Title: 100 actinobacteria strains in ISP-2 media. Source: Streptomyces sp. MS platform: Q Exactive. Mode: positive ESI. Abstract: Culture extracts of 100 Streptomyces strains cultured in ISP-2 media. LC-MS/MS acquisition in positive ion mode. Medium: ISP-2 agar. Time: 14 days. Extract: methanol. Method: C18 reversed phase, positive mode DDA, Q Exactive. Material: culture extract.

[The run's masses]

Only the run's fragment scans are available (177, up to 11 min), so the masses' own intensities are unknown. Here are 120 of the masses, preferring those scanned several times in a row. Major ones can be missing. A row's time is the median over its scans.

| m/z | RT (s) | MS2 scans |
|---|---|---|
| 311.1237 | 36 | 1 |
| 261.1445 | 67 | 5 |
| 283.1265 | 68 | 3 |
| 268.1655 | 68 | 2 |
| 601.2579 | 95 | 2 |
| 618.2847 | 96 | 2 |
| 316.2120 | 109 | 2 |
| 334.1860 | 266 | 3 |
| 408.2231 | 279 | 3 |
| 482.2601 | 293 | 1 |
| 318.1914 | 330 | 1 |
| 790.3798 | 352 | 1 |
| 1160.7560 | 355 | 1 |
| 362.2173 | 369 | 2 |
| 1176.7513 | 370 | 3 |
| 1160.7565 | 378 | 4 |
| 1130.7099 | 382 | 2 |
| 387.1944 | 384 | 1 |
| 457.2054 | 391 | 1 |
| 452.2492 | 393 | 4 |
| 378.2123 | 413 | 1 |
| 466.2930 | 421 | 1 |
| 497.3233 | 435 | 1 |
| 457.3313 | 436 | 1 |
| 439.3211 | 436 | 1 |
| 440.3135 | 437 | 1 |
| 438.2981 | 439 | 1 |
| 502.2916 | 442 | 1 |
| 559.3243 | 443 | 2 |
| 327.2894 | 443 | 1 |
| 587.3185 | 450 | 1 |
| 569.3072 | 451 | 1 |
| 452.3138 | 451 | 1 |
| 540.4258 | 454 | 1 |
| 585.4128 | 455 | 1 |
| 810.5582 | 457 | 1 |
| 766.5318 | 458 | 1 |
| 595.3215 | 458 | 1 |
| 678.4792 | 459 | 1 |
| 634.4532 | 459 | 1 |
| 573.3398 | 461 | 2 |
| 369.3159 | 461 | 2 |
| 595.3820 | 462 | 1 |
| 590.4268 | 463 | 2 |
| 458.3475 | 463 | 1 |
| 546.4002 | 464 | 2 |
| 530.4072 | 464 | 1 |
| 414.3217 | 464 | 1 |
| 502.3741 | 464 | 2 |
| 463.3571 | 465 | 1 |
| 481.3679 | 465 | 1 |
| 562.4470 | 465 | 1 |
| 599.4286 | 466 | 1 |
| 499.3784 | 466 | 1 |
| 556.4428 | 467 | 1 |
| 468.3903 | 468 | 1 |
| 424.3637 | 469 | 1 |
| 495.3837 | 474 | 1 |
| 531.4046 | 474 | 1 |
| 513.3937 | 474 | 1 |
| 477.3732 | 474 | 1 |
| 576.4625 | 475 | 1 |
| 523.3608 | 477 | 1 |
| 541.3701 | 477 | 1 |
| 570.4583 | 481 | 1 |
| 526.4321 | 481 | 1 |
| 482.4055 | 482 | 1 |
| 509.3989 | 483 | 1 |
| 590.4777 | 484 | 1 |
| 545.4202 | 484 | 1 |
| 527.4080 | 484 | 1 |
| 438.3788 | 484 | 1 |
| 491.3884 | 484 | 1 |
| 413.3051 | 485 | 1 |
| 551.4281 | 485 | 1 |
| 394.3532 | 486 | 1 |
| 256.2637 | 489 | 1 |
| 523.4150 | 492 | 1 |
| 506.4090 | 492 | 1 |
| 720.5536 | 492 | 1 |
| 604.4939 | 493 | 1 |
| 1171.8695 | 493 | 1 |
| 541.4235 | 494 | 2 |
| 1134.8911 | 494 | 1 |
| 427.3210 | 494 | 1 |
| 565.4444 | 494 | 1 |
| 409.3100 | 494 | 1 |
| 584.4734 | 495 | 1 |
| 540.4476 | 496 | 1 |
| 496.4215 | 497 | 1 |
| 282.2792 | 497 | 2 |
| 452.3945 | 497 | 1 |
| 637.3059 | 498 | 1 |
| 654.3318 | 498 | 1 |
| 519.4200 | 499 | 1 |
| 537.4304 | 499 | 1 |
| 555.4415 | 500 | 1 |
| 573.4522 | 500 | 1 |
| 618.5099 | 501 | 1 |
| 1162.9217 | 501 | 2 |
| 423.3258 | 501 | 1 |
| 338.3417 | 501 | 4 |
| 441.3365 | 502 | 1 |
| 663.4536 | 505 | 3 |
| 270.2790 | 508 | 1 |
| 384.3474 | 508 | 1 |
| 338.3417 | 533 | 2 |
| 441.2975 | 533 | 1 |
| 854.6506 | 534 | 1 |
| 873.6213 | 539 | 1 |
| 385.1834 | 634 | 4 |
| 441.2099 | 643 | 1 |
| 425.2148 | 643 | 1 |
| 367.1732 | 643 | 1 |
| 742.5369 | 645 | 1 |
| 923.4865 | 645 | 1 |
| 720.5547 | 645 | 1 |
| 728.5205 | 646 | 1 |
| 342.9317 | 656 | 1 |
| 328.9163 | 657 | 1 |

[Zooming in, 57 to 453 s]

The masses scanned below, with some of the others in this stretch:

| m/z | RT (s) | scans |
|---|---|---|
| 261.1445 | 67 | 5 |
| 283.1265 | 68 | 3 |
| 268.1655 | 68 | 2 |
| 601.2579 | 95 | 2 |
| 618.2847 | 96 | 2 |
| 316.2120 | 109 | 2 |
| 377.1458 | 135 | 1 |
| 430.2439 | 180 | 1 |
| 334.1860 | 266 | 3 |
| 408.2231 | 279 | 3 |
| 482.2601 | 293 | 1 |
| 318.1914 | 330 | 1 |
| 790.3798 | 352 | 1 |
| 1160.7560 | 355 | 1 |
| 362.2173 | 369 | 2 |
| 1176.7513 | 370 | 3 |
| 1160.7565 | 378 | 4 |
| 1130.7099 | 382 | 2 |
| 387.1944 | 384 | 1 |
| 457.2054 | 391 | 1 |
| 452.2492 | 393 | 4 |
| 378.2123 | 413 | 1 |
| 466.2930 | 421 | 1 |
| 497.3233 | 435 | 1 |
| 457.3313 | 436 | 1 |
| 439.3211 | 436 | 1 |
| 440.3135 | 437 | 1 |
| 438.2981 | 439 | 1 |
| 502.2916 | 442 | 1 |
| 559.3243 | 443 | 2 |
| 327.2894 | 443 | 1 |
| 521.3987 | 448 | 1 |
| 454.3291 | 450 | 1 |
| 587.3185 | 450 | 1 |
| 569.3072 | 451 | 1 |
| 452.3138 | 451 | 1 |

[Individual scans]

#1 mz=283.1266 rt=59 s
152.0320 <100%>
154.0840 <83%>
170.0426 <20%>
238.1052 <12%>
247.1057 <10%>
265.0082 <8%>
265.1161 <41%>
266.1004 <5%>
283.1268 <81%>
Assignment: Losses from the precursor: H2O to 265.1161, 2 H2O to 247.1057, CH3NO to 238.1052, C5H7NO3 to 154.0840. Assigned ions: 265.1161 C11H18N2NaO4+, 170.0426 C5H9NNaO4+, 154.0840 C6H13NNaO2+, 152.0320 C5H7NNaO3+. [M+Na]+ of C11H20N2O5; a weak lead is gamma-Glutamylleucine, CC(C)CC(NC(=O)CCC(N)C(=O)O)C(=O)O or something close to it. (p = 0.53).
Possible structures for C11H20N2O5 [M+Na]+ (probability): gamma-Glutamylleucine, CC(C)CC(NC(=O)CCC(N)C(=O)O)C(=O)O 0.15; gamma-Glu-Ile, CCC(C)C(NC(=O)CCC(N)C(=O)O)C(=O)O 0.05; not listed 0.80

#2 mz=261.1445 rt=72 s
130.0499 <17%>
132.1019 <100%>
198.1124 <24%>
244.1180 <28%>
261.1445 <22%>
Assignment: This mass peaks at the same time as that of scan 1, and the two masses fit one molecule, C11H20N2O5, as [M+Na]+ there and [M+H]+ here. Losses from the precursor: NH3 to 244.1180, C5H7NO3 to 132.1019. [M+H]+ of C11H20N2O5; a weak lead is gamma-Glutamylleucine, CC(C)CC(NC(=O)CCC(N)C(=O)O)C(=O)O or something close to it. (p = 0.67) Likely class: Carboxylic acids and derivatives.

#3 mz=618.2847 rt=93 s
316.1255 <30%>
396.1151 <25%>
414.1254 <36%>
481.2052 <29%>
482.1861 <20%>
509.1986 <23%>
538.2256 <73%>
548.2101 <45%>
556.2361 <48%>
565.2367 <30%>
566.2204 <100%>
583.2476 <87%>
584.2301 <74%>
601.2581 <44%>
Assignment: Losses from the precursor: NH3 to 601.2581, H2O + NH3 to 583.2476. Fragments: 583.2476 C23H35N8O10+, 556.2361 C22H34N7O10+, 538.2256 C22H32N7O9+. Tentative composition C23H40N9O11+. (p = 0.67)

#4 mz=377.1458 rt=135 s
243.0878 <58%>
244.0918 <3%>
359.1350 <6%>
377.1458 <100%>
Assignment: Losses from the precursor: H2O to 359.1350. Likely Riboflavin, Cc1cc2nc3c(=O)[nH]c(=O)nc-3n(CC(O)C(O)C(O)CO)c2cc1C (C17H20N4O6, [M+H]+). (p = 0.90). Likely class: Pteridines and derivatives.
Possible structures for C17H20N4O6 [M+H]+ (probability): Riboflavin, Cc1cc2nc3c(=O)[nH]c(=O)nc-3n(CC(O)C(O)C(O)CO)c2cc1C 0.90; not listed 0.10

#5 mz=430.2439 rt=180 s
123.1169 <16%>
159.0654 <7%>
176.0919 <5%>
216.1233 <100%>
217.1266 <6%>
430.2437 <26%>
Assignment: Likely COC(=O)CCC(=O)OCCN1C(C)(C)CC(OC(=O)CCC(=O)OC)CC1(C)C (C21H35NO8, [M+H]+). (p = 0.77). Likely class: Carboxylic acids and derivatives.
Possible structures for C21H35NO8 [M+H]+ (probability): COC(=O)CCC(=O)OCCN1C(C)(C)CC(OC(=O)CCC(=O)OC)CC1(C)C 0.77; not listed 0.23

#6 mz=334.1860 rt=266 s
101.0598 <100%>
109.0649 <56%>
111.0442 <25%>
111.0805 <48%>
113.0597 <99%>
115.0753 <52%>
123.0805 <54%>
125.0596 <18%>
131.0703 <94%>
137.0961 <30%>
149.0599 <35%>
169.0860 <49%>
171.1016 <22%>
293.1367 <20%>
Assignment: Likely formula C15H24O7 ([M+NH4]+, ion C15H28NO7+). (p = 0.87)

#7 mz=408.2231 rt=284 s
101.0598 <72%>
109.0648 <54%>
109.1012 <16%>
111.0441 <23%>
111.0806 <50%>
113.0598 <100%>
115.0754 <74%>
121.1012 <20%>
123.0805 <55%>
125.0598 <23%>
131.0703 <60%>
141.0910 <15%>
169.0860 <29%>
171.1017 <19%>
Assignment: Assigned product ions: 115.0754 C6H11O2+, 113.0598 C6H9O2+, 101.0598 C5H9O2+. Likely formula C18H30O9 ([M+NH4]+, ion C18H34NO9+). (p = 0.76)

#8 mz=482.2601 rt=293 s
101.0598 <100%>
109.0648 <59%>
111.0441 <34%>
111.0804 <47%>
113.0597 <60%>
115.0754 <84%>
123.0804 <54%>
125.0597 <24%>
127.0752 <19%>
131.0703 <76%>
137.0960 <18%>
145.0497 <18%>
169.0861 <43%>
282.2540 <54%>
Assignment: By mass alone: 115.0754 C6H11O2+, 109.0648 C7H9O+, 101.0598 C5H9O2+. Formula candidates: C21H40NO11+, score 0.84. If right, neutral C21H36O11, [M+NH4]+. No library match.

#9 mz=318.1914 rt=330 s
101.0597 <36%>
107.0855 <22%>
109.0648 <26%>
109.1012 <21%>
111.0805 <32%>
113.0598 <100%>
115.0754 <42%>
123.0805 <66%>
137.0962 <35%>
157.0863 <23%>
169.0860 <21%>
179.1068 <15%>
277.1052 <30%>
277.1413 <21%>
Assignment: Assigned product ions: 115.0754 C6H11O2+, 113.0598 C6H9O2+. Likely formula C15H24O6 ([M+NH4]+, ion C15H28NO6+). (p = 0.87)

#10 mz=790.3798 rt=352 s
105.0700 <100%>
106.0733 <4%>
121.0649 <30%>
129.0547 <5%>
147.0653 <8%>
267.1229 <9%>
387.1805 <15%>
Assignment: Likely formula C22H26O6 ([2M+NH4]+, ion C44H56NO12+). This ion alone may not settle the call. (p = 0.74)

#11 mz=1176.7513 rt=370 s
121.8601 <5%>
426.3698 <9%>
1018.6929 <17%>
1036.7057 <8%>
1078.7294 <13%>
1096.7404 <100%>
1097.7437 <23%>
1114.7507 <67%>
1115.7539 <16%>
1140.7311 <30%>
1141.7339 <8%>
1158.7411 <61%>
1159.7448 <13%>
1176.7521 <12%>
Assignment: Losses from the precursor: H2O to 1158.7411, 2 H2O to 1140.7311. Formula: undetermined. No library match.

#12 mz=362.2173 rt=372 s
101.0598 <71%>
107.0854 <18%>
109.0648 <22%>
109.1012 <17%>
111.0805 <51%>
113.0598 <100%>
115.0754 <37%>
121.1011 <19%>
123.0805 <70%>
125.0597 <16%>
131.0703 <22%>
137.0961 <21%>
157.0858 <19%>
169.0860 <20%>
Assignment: Likely formula C17H28O7 ([M+NH4]+, ion C17H32NO7+). (p = 0.75)

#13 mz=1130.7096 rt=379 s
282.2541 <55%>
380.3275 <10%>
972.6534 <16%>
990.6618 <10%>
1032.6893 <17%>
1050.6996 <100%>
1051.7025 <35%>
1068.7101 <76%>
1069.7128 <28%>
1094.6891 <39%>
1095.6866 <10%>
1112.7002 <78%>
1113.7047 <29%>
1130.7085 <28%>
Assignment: Losses from the precursor: H2O to 1112.7002, 2 H2O to 1094.6891. Tentative composition C66H100NO14+. This ion alone may not settle the call. (p = 0.71)

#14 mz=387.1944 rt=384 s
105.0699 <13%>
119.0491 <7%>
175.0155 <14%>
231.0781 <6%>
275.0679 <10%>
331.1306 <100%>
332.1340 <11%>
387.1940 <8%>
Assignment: Losses from the precursor: C4H8 to 331.1306. By mass alone: 105.0699 C8H9+. Formula: undetermined. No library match.

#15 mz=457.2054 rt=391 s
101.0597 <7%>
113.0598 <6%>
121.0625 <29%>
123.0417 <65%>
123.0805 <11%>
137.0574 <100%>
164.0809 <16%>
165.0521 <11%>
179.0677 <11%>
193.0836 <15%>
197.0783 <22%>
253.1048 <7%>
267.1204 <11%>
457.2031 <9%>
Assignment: Likely formula C20H34O10 ([M+Na]+, ion C20H34NaO10+). (p = 0.80)

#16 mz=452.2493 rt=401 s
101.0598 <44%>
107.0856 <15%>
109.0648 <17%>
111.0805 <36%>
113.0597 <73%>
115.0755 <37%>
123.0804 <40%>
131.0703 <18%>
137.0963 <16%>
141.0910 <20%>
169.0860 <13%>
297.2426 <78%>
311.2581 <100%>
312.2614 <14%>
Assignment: Elutes with scan 15, and together they fit one molecule, C20H34O10, as [M+Na]+ there and [M+NH4]+ here. The ion is then C20H38NO10+.

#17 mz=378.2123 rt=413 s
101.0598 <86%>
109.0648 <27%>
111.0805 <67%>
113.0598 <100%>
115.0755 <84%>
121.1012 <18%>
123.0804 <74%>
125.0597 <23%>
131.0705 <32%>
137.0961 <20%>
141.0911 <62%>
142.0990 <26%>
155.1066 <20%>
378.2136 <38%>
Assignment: Tentative composition C17H32NO8+. (p = 0.58)

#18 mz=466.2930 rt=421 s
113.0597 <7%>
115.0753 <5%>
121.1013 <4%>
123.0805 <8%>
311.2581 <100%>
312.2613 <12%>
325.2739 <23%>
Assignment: Assigned product ions: 325.2739 C20H37O3+, 311.2581 C19H35O3+, 113.0597 C6H9O2+. Ion formula C22H45NO7P+; adduct and structure open. (p = 0.95) Likely class: Glycerophospholipids.

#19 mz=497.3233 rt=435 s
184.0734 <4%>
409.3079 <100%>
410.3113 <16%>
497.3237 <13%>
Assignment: Formula candidates: C26H45N2O7+, score 0.15. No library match.

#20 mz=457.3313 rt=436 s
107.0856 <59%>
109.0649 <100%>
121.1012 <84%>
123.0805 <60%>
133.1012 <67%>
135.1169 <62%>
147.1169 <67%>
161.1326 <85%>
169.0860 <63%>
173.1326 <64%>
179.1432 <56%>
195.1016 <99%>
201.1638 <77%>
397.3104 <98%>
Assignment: Ion formula C29H45O4+; adduct and structure open. (p = 0.99)

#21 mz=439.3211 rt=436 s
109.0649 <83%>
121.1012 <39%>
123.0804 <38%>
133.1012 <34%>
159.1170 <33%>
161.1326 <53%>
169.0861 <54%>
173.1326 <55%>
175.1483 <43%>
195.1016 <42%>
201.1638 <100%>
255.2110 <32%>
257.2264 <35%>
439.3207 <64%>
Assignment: Ion formula C29H43O3+; adduct and structure open. (p = 0.99)

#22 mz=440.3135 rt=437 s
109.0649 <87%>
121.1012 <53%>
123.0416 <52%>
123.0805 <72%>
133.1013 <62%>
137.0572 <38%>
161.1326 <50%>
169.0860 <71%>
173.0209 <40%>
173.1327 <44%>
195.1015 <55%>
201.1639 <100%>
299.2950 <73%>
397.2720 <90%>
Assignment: Losses from the precursor: C2H8NO4P to 299.2950. By mass alone: 173.1327 C13H17+, 161.1326 C12H17+, 133.1013 C10H13+, 109.0649 C7H9O+. Formula candidates: C21H47NO6P+, score 0.45; C28H42NO3+, score 0.10. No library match.

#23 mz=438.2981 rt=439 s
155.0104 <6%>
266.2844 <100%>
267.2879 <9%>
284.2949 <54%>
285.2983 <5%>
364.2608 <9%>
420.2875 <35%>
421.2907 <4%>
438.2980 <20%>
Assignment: [M+H]+ of C21H44NO6P. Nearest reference: LPE O-16:1; the fit is partial. Class: ether lysophosphatidylethanolamine.

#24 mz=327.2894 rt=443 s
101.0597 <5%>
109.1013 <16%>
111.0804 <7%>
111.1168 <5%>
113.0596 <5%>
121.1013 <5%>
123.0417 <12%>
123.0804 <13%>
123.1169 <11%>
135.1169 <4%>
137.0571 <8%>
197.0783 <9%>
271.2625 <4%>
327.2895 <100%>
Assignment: Fragments: 113.0596 C6H9O2+, 111.0804 C7H11O+, 109.1013 C8H13+. Tentative composition C20H39O3+. (p = 0.59)

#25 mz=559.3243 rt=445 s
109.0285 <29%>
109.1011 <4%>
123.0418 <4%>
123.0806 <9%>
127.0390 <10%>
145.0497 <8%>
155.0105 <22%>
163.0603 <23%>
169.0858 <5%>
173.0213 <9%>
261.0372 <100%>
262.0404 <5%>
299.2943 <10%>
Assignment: By mass alone: 127.0390 C6H7O3+, 109.0285 C6H5O2+. Formula candidates: C25H52O11P+, score 0.24; C30H48NaO8+, score 0.10. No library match.

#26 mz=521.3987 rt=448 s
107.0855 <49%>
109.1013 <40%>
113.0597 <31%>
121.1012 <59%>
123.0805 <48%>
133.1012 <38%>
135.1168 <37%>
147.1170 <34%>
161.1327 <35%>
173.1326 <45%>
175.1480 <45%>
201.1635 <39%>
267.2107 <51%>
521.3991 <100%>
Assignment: By mass alone: 173.1326 C13H17+, 135.1168 C10H15+, 133.1012 C10H13+, 109.1013 C8H13+, 107.0855 C8H11+. Formula candidates: C35H53O3+, score 0.84. If right, neutral C35H52O3, [M+H]+. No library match.

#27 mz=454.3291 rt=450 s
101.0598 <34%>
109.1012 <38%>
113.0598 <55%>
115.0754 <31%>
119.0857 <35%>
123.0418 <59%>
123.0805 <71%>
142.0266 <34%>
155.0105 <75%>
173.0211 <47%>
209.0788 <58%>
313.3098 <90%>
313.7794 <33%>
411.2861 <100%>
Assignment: Losses from the precursor: C2H8NO4P to 313.3098. By mass alone: 119.0857 C9H11+, 115.0754 C6H11O2+, 113.0598 C6H9O2+, 109.1012 C8H13+, 101.0598 C5H9O2+. Formula candidates: C22H49NO6P+, score 0.24. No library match.

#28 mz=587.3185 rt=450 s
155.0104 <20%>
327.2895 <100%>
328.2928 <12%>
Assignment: A weak lead: LPI 17:0, C26H51O12P, [M+H]+. (p = 0.60)

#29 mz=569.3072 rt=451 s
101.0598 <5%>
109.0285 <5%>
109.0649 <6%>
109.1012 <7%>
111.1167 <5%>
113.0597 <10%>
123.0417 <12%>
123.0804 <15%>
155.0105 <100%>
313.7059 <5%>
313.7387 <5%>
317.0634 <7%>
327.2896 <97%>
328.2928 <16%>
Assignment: A weak lead: LPI 17:0, C26H51O12P, [M+H-H2O]+. (p = 0.60)

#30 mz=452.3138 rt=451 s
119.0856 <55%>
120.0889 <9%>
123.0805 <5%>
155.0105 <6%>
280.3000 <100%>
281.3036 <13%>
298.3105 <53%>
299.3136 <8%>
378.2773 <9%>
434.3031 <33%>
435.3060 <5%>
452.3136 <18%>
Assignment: Losses from the precursor: H2O to 434.3031. A weak lead: LPE O-17:1, C22H46NO6P, [M+H]+. (p = 0.61)

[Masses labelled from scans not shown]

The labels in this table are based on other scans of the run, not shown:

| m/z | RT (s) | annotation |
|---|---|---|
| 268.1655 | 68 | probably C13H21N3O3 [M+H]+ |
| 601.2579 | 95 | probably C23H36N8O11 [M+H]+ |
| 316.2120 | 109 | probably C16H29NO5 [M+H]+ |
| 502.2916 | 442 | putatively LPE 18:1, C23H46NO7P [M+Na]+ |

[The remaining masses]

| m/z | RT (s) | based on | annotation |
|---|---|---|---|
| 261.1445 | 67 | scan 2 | tentatively gamma-Glutamylleucine or an isomer, C11H20N2O5 [M+H]+ |
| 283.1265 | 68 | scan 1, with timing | probably [M+Na]+ of the molecule that gives 261.1445 (tentatively gamma-Glutamylleucine or an isomer) |
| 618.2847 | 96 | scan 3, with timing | probably [M+NH4]+ of the molecule that gives 601.2579 (C23H36N8O11) |
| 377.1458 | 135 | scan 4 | likely Riboflavin, C17H20N4O6 [M+H]+ |
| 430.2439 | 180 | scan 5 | likely COC(=O)CCC(=O)OCCN1C(C)(C)CC(OC(=O)CCC(=O)OC)CC1(C)C, C21H35NO8 [M+H]+, usually a lab contaminant |
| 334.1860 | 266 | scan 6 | probably C15H24O7 [M+NH4]+ |
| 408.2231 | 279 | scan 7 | probably C18H30O9 [M+NH4]+ |
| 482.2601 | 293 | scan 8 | no label |
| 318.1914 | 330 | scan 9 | probably C15H24O6 [M+NH4]+ |
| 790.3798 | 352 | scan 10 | probably C22H26O6 [2M+NH4]+ |
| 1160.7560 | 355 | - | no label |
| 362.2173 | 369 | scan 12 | probably C17H28O7 [M+NH4]+ |
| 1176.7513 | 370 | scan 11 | no label |
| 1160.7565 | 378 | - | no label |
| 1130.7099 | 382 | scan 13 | tentatively C66H100NO14+ |
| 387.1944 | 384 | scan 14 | no label |
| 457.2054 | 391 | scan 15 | probably C20H34O10 [M+Na]+ |
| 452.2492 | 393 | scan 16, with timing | probably [M+NH4]+ of the molecule that gives 457.2054 (C20H34O10) |
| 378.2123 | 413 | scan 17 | tentatively C17H32NO8+ |
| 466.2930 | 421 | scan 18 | C22H45NO7P+ |
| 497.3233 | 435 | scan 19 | no label |
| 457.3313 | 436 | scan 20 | C29H45O4+ |
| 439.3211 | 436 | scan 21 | C29H43O3+ |
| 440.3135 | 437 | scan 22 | no label |
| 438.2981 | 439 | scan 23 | tentatively LPE O-16:1 or an isomer, C21H44NO6P [M+H]+ |
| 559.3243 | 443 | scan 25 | no label |
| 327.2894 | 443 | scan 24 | tentatively C20H39O3+ |
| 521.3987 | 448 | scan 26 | no label |
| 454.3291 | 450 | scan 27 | no label |
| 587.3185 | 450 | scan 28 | tentatively LPI 17:0, C26H51O12P [M+H]+ |
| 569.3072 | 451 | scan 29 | tentatively LPI 17:0, C26H51O12P [M+H-H2O]+ |
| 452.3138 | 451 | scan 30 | tentatively LPE O-17:1, C22H46NO6P [M+H]+ |

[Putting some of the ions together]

- At 67 s, 2 masses probably come from one molecule, tentatively gamma-Glutamylleucine or an isomer (C11H20N2O5): 261.1445 [M+H]+ and 283.1265 [M+Na]+.
- At 95 s, 2 masses probably come from one molecule, C23H36N8O11: 601.2579 [M+H]+ and 618.2847 [M+NH4]+.
- At 391 s, 2 masses probably come from one molecule, C20H34O10: 457.2054 [M+Na]+ and 452.2492 [M+NH4]+.